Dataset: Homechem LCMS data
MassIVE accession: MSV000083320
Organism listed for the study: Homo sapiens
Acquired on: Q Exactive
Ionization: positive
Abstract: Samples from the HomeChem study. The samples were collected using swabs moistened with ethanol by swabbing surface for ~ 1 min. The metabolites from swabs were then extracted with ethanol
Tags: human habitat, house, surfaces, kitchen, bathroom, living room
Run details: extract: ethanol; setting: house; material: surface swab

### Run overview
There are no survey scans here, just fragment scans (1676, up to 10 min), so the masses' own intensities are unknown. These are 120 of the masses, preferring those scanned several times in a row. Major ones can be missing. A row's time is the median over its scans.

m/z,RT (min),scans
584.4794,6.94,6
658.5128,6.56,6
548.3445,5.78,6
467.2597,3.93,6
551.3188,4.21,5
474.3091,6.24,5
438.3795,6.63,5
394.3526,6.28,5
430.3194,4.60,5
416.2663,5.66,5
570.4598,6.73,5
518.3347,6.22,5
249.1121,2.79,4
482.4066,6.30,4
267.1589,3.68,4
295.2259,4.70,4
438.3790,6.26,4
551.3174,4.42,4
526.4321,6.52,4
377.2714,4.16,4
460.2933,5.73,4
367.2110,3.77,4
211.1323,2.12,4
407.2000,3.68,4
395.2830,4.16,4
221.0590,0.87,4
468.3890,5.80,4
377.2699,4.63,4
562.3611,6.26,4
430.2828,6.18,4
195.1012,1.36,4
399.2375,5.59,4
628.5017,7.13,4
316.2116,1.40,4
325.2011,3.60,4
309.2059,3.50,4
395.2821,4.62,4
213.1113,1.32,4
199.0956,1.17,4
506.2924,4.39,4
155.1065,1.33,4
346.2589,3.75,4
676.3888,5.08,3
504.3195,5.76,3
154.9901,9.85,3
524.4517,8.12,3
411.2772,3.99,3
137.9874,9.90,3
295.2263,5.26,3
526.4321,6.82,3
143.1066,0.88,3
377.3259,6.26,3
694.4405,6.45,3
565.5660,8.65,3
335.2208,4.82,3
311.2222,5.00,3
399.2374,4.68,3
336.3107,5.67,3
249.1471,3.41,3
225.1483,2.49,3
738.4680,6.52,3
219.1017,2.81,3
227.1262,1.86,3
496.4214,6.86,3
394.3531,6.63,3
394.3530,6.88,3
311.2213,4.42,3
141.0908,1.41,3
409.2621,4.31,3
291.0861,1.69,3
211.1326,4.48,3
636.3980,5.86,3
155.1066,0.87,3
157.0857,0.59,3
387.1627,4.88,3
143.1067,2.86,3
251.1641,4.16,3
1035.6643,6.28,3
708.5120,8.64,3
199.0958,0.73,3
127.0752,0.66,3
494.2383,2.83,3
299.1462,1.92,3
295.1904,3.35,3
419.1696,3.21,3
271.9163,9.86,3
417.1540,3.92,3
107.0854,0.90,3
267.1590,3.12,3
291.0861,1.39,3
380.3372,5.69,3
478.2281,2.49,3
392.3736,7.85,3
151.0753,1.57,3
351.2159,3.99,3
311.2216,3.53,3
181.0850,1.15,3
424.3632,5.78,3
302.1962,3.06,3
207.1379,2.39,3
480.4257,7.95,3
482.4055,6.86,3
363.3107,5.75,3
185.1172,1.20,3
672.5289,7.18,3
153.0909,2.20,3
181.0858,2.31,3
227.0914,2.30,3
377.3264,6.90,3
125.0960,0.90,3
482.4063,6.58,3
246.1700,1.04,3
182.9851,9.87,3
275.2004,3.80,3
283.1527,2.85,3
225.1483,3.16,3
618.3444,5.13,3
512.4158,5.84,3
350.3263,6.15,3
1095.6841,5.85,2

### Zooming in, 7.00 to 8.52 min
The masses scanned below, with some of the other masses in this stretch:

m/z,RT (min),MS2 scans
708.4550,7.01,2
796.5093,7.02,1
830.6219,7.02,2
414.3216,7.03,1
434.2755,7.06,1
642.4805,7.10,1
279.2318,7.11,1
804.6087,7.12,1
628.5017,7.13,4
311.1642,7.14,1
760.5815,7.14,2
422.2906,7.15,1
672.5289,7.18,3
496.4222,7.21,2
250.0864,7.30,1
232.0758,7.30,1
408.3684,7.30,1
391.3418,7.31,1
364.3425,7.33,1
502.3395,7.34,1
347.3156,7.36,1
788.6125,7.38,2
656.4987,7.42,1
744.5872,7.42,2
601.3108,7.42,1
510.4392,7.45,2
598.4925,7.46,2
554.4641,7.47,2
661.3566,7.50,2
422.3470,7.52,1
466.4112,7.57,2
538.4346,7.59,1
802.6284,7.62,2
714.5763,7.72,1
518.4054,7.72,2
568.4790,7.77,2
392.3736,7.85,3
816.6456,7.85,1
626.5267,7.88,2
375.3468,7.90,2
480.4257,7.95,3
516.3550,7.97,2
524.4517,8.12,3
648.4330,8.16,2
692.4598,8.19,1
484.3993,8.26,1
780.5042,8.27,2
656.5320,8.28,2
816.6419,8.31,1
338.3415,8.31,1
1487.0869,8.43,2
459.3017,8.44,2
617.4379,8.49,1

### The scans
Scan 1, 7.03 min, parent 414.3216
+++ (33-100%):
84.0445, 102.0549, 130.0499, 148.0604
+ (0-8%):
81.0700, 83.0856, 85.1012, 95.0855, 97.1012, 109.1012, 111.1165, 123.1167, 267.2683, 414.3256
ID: Glu-C18:0, C23H43NO5, [M+H]+, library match (level 2). SMILES CCCCCCCCCCCCCCCCCC(=O)NC(CCC(=O)O)C(=O)O The spectrum does not place double bonds or branches.
Assigned peaks:
  81.0700 = C6H9+
  83.0856 = C6H11+
  84.0445 = C4H6NO+
  85.1012 = C6H13+
  95.0855 = C7H11+
  97.1012 = C7H13+
  102.0549 = C4H8NO2+
  109.1012 = C8H13+
  111.1165 = C8H15+
  123.1167 = C9H15+
  130.0499 = C5H8NO3+
  148.0604 = C5H10NO4+
  267.2683 = C18H35O+
  414.3256 = precursor

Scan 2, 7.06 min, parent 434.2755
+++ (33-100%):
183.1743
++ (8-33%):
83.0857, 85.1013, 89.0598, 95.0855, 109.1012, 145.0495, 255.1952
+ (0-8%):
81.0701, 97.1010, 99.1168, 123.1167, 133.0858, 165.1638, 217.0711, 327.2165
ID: Likely formula C21H36O8 ([M+NH4]+, ion C21H40NO8+). Estimated probability 0.96. Likely class: Carboxylic acids and derivatives.
Candidates for C21H36O8 [M+NH4]+, with the chance of each:
  22% CCCCCCCCCCCC(=O)OC(C)C(=O)OC(C)C(=O)OC(C)C(=O)O (in silico)
  78% none of these
Assigned peaks:
  81.0701 = C6H9+
  83.0857 = C6H11+
  85.1013 = C6H13+
  89.0598 = C4H9O2+
  95.0855 = C7H11+
  97.1010 = C7H13+
  109.1012 = C8H13+
  123.1167 = C9H15+
  145.0495 = C6H9O4+
  165.1638 = C12H21+
  183.1743 = C12H23O+
  255.1952 = C15H27O3+
  327.2165 = C18H31O5+

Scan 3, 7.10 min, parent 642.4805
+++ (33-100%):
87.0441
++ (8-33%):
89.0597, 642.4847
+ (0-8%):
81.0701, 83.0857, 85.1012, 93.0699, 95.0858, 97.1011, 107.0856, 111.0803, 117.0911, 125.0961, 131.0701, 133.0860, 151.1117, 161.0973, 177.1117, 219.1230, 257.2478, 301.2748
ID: Likely formula C32H64O11 ([M+NH4]+, ion C32H68NO11+). Estimated probability 0.98.
Candidates for C32H64O11 [M+NH4]+, with the chance of each:
  44% CCCCCCCCCCCCOCCOCCOCCOCCOCCOCCOCCOCCOCCOC(C)=O
  4% CCCCCCCCCCCCOCCOCCOCCOCCOCCOCCOCCOCCOCCC(=O)OC
  52% none of these
Assigned peaks:
  85.1012 = C6H13+
  87.0441 = C4H7O2+
  89.0597 = C4H9O2+
  133.0860 = C6H13O3+
  642.4847 = precursor

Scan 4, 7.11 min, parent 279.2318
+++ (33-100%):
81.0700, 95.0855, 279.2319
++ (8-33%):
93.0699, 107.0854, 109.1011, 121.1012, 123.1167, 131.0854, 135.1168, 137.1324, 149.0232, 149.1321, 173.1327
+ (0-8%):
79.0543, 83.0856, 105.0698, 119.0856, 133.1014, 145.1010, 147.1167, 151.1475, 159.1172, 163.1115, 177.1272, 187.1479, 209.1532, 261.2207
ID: Lipid FA 18:3 (C18H30O2, [M+H]+), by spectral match. The chain is known only by its carbons and double bonds. Compound class: fatty acid.
Assigned peaks:
  79.0543 = C6H7+
  81.0700 = C6H9+
  83.0856 = C6H11+
  93.0699 = C7H9+
  95.0855 = C7H11+
  105.0698 = C8H9+
  107.0854 = C8H11+
  109.1011 = C8H13+
  119.0856 = C9H11+
  121.1012 = C9H13+
  123.1167 = C9H15+
  131.0854 = C10H11+
  133.1014 = C10H13+
  135.1168 = C10H15+
  137.1324 = C10H17+
  145.1010 = C11H13+
  147.1167 = C11H15+
  149.1321 = C11H17+
  151.1475 = C11H19+
  163.1115 = C11H15O+
  177.1272 = C12H17O+
  209.1532 = C13H21O2+ (C5H10 lost)
  261.2207 = C18H29O+ (H2O lost)
  279.2319 = precursor

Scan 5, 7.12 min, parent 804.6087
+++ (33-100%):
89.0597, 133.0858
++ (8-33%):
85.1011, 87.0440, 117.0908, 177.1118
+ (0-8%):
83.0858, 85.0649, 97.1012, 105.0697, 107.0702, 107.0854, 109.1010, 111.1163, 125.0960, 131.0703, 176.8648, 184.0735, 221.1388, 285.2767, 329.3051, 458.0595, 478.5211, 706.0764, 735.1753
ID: Likely formula C40H82O14 ([M+NH4]+, ion C40H86NO14+). Estimated probability 0.93. Likely class: Organooxygen compounds.
Candidates for C40H82O14 [M+NH4]+, with the chance of each:
  49% CCCCCCCCCCCCCCOCCOCCOCCOCCOCCOCCOCCOCCOCCOCCOCCOCCOCCO
  51% none of these
Assigned peaks:
  85.1011 = C6H13+
  87.0440 = C4H7O2+
  89.0597 = C4H9O2+
  97.1012 = C7H13+
  117.0908 = C6H13O2+
  133.0858 = C6H13O3+
  177.1118 = C8H17O4+

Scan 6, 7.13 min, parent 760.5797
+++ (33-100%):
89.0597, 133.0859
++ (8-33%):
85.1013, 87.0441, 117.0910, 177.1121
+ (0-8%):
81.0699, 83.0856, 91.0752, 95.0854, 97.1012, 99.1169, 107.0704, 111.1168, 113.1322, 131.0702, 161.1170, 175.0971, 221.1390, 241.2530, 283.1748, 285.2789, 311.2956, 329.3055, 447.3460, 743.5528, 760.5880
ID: Likely formula C38H78O13 ([M+NH4]+, ion C38H82NO13+). Estimated probability 0.97. Likely class: Organooxygen compounds.
Assigned peaks:
  83.0856 = C6H11+
  85.1013 = C6H13+
  87.0441 = C4H7O2+
  89.0597 = C4H9O2+
  97.1012 = C7H13+
  117.0910 = C6H13O2+
  133.0859 = C6H13O3+
  177.1121 = C8H17O4+
  285.2789 = C18H37O2+

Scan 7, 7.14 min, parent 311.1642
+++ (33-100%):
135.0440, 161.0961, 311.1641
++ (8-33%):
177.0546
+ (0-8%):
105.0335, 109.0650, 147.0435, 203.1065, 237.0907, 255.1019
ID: Avobenzone, C20H22O3, [M+H]+, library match (level 2). SMILES COc1ccc(C(=O)CC(=O)c2ccc(C(C)(C)C)cc2)cc1. Belongs to Linear 1,3-diarylpropanoids.
Assigned peaks:
  105.0335 = C7H5O+ benzoyl
  135.0440 = C8H7O2+ methylenedioxybenzyl or methoxybenzoyl
  147.0435 = C9H7O2+
  161.0961 = C11H13O+ (piece *C(=O)c1ccc(C(C)(C)C)cc1)
  177.0546 = C10H9O3+ (piece *C(=O)CC(=O)c1ccc(OC)cc1)
  203.1065 = C13H15O2+ (piece *C(=O)CC(=O)c1ccc(C(C)(C)C)cc1)
  237.0907 = C16H13O2+ (C4H10O lost)
  255.1019 = C16H15O3+ (piece *c1ccc(C(=O)CC(=O)c2ccc(OC)cc2)cc1)
  311.1641 = precursor

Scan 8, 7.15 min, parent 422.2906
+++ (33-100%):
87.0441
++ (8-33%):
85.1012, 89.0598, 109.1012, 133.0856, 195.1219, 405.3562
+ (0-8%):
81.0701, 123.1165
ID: Tentative composition C24H40NO5+. This ion alone may not settle the call. Estimated probability 0.73.
Assigned peaks:
  81.0701 = C6H9+
  85.1012 = C6H13+
  87.0441 = C4H7O2+
  109.1012 = C8H13+
  123.1165 = C9H15+
  195.1219 = C8H19O5+

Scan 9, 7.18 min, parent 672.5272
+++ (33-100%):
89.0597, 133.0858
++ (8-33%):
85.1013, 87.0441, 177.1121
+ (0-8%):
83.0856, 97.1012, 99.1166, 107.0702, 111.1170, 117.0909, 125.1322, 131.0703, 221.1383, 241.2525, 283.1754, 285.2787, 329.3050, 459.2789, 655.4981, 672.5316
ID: Likely formula C34H70O11 ([M+NH4]+, ion C34H74NO11+). Estimated probability 0.97. Likely class: Organooxygen compounds.
Candidates for C34H70O11 [M+NH4]+, with the chance of each:
  50% CCCCCCCCCCCCCCOCCOCCOCCOCCOCCOCCOCCOCCOCCOCCO
  50% none of these
Assigned peaks:
  83.0856 = C6H11+
  85.1013 = C6H13+
  87.0441 = C4H7O2+
  89.0597 = C4H9O2+
  97.1012 = C7H13+
  117.0909 = C6H13O2+
  133.0858 = C6H13O3+
  177.1121 = C8H17O4+
  672.5316 = precursor

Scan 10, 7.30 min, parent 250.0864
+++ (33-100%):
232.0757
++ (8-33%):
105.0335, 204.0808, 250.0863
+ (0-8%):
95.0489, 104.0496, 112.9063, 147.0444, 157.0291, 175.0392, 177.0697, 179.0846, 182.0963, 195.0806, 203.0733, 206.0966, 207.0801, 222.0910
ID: Tentatively 2-Cyano-3,3-diphenylacrylic acid, N#CC(C(=O)O)=C(c1ccccc1)c1ccccc1 (C16H11NO2, [M+H]+). Estimated probability 0.68.
Candidates for C16H11NO2 [M+H]+, with the chance of each:
  68% 2-Cyano-3,3-diphenylacrylic acid, N#CC(C(=O)O)=C(c1ccccc1)c1ccccc1
  32% none of these
Assigned peaks:
  105.0335 = C7H5O+
  204.0808 = C15H10N+ (CH2O2 lost)
  222.0910 = C15H12NO+ (CO lost)
  232.0757 = C16H10NO+ (H2O lost)
  250.0863 = precursor

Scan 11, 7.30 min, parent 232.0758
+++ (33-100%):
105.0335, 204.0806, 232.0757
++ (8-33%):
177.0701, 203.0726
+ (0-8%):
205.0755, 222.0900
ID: Appears at about the same time as scan 10, and the two masses fit one molecule, C16H11NO2, as [M+H]+ there and [M+H-H2O]+ here. The ion is then C16H10NO+.
Assigned peaks:
  105.0335 = C7H5O+
  177.0701 = C14H9+ (C2HNO lost)
  203.0726 = C15H9N+•
  204.0806 = C15H10N+ (CO lost)
  232.0757 = precursor

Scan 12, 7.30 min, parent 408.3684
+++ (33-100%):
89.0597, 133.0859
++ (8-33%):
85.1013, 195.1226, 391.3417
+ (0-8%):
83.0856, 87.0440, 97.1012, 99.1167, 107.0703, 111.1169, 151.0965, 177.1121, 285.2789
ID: [M+NH4]+ of C22H46O5; a weak lead is 2-[2-[2-(2-tetradecoxyethoxy)ethoxy]ethoxy]ethanol, CCCCCCCCCCCCCCOCCOCCOCCOCCO or something close to it. Estimated probability 0.69. Likely class: Organooxygen compounds.
Assigned peaks:
  85.1013 = C6H13+
  107.0703 = C4H11O3+
  151.0965 = C6H15O4+
  195.1226 = C8H19O5+
  391.3417 = C22H47O5+ (NH3 lost)

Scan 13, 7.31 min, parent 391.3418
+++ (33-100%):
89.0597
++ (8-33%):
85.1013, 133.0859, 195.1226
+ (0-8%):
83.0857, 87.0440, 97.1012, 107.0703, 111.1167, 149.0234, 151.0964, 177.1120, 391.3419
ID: Appears at about the same time as scan 12, and the two masses fit one molecule, C22H46O5, as [M+NH4]+ there and [M+H]+ here. The ion is then C22H47O5+.
Assigned peaks:
  85.1013 = C6H13+
  107.0703 = C4H11O3+
  151.0964 = C6H15O4+
  195.1226 = C8H19O5+
  391.3419 = precursor

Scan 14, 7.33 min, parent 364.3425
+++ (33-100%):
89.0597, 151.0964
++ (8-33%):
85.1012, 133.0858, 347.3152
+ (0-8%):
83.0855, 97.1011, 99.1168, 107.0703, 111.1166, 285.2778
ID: [M+NH4]+ of C20H42O4; a weak lead is 2-[2-(2-tetradecoxyethoxy)ethoxy]ethanol, CCCCCCCCCCCCCCOCCOCCOCCO or something close to it. Estimated probability 0.61. Likely class: Organooxygen compounds.
Assigned peaks:
  85.1012 = C6H13+
  107.0703 = C4H11O3+
  151.0964 = C6H15O4+
  347.3152 = C20H43O4+ (NH3 lost)

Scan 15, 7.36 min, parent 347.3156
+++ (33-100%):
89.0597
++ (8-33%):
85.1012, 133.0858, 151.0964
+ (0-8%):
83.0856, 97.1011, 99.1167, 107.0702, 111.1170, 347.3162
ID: Elutes with scan 14, and together they fit one molecule, C20H42O4, as [M+NH4]+ there and [M+H]+ here. The ion is then C20H43O4+.
Assigned peaks:
  85.1012 = C6H13+
  97.1011 = C7H13+
  99.1167 = C7H15+
  107.0702 = C4H11O3+
  151.0964 = C6H15O4+
  347.3162 = precursor

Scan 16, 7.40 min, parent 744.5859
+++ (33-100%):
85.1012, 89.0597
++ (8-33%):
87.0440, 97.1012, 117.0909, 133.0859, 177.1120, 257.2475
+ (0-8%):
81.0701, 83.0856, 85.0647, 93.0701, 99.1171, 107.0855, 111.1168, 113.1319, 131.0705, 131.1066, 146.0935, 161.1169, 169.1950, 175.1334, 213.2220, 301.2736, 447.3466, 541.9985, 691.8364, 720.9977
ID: [M+NH4]+ of C38H78O12; a weak lead is CCCCCCCCCCCCCCCCOCCOCCOCCOCCOCCOCCOCCOCCOCCOCCOCCO or something close to it. Estimated probability 0.52. Likely class: Organooxygen compounds.
Assigned peaks:
  83.0856 = C6H11+
  85.1012 = C6H13+
  87.0440 = C4H7O2+
  89.0597 = C4H9O2+
  97.1012 = C7H13+
  99.1171 = C7H15+
  111.1168 = C8H15+
  117.0909 = C6H13O2+
  131.1066 = C7H15O2+
  133.0859 = C6H13O3+
  177.1120 = C8H17O4+
  257.2475 = C16H33O2+
  301.2736 = C18H37O3+

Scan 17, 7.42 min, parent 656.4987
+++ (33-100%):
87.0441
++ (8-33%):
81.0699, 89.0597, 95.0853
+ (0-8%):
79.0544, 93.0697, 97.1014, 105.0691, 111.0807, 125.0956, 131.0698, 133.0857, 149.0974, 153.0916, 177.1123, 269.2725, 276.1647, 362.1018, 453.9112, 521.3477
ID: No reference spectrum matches. Candidate ion formulas, none certain: C37H71NO6P+, score 0.11. Low-mass fragments fit 133.0857 C6H13O3+, 95.0853 C7H11+, 93.0697 C7H9+, 89.0597 C4H9O2+, 87.0441 C4H7O2+, 81.0699 C6H9+. Possible markers: 89.0597 (polyethylene glycol unit).

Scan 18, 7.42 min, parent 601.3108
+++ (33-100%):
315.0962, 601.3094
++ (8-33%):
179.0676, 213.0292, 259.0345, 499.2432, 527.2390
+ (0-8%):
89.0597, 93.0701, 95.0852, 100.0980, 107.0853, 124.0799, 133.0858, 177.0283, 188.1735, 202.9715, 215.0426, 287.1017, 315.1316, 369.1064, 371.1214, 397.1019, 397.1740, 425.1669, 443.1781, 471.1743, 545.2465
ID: Likely formula C28H51O10P ([M+Na]+, ion C28H51NaO10P+). This scan alone may not settle the call. Estimated probability 0.79.
Assigned peaks:
  89.0597 = C4H9O2+
  93.0701 = C7H9+
  95.0852 = C7H11+
  107.0853 = C8H11+
  133.0858 = C6H13O3+
  177.0283 = C4H11NaO4P+
  179.0676 = C8H12NaO3+
  202.9715 = C4H5NaO6P+
  213.0292 = C7H11NaO4P+
  259.0345 = C8H13NaO6P+
  287.1017 = C11H21NaO5P+
  315.0962 = C12H21NaO6P+
  315.1316 = C13H25NaO5P+
  369.1064 = C15H23NaO7P+
  371.1214 = C15H25NaO7P+
  397.1740 = C18H31NaO6P+
  471.1743 = C20H33NaO9P+
  527.2390 = C24H41NaO9P+ (C4H10O lost)
  545.2465 = C24H43NaO10P+ (C4H8 lost)
  601.3094 = precursor

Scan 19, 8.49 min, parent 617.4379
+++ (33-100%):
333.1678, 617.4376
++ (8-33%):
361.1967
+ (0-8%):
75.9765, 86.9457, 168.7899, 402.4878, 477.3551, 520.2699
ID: Tentative composition C35H62NaO7+. Estimated probability 0.51.
Assigned peaks:
  333.1678 = C17H26NaO5+
  361.1967 = C19H30NaO5+
  617.4376 = precursor

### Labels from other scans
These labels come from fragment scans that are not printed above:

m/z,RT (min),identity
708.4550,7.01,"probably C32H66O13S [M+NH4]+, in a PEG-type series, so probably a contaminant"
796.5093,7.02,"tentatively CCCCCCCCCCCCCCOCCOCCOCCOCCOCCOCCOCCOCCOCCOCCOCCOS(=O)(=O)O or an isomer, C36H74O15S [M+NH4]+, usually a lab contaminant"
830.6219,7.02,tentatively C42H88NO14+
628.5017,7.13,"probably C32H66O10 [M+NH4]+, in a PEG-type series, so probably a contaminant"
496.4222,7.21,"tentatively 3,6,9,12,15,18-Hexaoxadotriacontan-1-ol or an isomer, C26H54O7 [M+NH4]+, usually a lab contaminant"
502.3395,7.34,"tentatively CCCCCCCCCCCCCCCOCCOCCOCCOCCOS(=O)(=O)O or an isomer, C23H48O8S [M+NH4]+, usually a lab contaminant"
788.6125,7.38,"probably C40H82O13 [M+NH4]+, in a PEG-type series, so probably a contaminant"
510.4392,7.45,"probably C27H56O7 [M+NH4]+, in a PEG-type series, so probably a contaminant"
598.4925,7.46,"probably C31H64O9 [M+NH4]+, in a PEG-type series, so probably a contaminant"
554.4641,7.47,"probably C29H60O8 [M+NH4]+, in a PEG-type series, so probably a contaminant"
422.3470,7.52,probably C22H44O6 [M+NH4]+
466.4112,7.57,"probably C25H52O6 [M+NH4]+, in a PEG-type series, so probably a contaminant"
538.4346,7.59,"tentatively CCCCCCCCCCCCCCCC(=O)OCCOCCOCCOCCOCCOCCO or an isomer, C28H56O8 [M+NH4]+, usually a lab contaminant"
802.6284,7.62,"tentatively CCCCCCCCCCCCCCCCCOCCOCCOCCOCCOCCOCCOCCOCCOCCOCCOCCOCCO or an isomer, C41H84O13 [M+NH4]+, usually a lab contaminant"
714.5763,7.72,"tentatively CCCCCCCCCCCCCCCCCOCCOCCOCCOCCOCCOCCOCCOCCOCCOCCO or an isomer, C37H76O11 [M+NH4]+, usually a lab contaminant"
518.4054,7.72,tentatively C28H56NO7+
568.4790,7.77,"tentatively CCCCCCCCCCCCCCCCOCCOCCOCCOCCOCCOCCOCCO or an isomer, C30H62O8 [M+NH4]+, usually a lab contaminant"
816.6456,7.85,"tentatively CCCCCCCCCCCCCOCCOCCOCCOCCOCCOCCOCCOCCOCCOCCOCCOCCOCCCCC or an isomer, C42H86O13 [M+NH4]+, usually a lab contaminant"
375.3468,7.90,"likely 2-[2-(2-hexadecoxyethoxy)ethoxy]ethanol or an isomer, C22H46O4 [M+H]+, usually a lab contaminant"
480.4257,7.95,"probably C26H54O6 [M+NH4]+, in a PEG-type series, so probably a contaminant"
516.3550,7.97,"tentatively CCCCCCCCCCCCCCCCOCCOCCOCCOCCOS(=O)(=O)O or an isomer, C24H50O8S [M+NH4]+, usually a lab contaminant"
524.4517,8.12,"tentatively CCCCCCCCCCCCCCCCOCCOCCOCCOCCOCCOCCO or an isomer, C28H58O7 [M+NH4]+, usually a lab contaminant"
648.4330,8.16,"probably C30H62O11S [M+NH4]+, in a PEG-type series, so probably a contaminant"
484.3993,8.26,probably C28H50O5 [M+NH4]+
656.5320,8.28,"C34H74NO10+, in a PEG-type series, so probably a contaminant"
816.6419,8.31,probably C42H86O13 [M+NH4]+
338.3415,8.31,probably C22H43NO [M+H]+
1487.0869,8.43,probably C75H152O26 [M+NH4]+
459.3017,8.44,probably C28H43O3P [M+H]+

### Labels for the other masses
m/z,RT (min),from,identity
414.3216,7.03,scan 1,"putatively Glu-C18:0 or an isomer, C23H43NO5 [M+H]+"
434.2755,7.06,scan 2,probably C21H36O8 [M+NH4]+
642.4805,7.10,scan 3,probably C32H64O11 [M+NH4]+
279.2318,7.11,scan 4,"putatively FA 18:3, C18H30O2 [M+H]+"
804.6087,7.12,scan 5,"probably C40H82O14 [M+NH4]+, in a PEG-type series, so probably a contaminant"
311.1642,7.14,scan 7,"putatively Avobenzone, C20H22O3 [M+H]+"
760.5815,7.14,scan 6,"probably C38H78O13 [M+NH4]+, in a PEG-type series, so probably a contaminant"
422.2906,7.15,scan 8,tentatively C24H40NO5+
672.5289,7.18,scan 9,"probably C34H70O11 [M+NH4]+, in a PEG-type series, so probably a contaminant"
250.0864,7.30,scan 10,"tentatively 2-Cyano-3,3-diphenylacrylic acid, C16H11NO2 [M+H]+"
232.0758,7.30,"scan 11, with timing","probably [M+H-H2O]+ of the molecule that gives 250.0864 (tentatively 2-Cyano-3,3-diphenylacrylic acid)"
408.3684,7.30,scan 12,"tentatively 2-[2-[2-(2-tetradecoxyethoxy)ethoxy]ethoxy]ethanol or an isomer, C22H46O5 [M+NH4]+, usually a lab contaminant"
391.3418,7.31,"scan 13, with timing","probably [M+H]+ of the molecule that gives 408.3684 (C22H46O5), usually a lab contaminant"
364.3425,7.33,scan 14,"tentatively 2-[2-(2-tetradecoxyethoxy)ethoxy]ethanol or an isomer, C20H42O4 [M+NH4]+, usually a lab contaminant"
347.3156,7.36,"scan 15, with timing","probably [M+H]+ of the molecule that gives 364.3425 (tentatively 2-[2-(2-tetradecoxyethoxy)ethoxy]ethanol or an isomer), usually a lab contaminant"
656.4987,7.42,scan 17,unknown
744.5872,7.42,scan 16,"tentatively CCCCCCCCCCCCCCCCOCCOCCOCCOCCOCCOCCOCCOCCOCCOCCOCCO or an isomer, C38H78O12 [M+NH4]+, usually a lab contaminant"
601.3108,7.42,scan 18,probably C28H51O10P [M+Na]+
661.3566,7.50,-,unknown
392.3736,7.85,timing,"probably [M+NH4]+ of the molecule that gives 375.3468 (likely 2-[2-(2-hexadecoxyethoxy)ethoxy]ethanol or an isomer), usually a lab contaminant"
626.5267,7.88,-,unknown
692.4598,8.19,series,"likely an ethoxylated polymer, one of a series 44.026 Da apart in neutral mass"
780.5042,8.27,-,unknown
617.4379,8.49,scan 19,tentatively C35H62NaO7+

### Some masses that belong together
- At 7.30 min, 2 masses probably come from one molecule, tentatively 2-Cyano-3,3-diphenylacrylic acid (C16H11NO2): 250.0864 [M+H]+ and 232.0758 [M+H-H2O]+.
- At 7.30 min, 2 masses probably come from one molecule, tentatively 2-[2-[2-(2-tetradecoxyethoxy)ethoxy]ethoxy]ethanol or an isomer (C22H46O5), usually a lab contaminant: 408.3684 [M+NH4]+ and 391.3418 [M+H]+.
- At 7.33 min, 2 masses probably come from one molecule, tentatively 2-[2-(2-tetradecoxyethoxy)ethoxy]ethanol or an isomer (C20H42O4), usually a lab contaminant: 364.3425 [M+NH4]+ and 347.3156 [M+H]+.
- At 7.90 min, 2 masses probably come from one molecule, likely 2-[2-(2-hexadecoxyethoxy)ethoxy]ethanol or an isomer (C22H46O4), usually a lab contaminant: 375.3468 [M+H]+ and 392.3736 [M+NH4]+.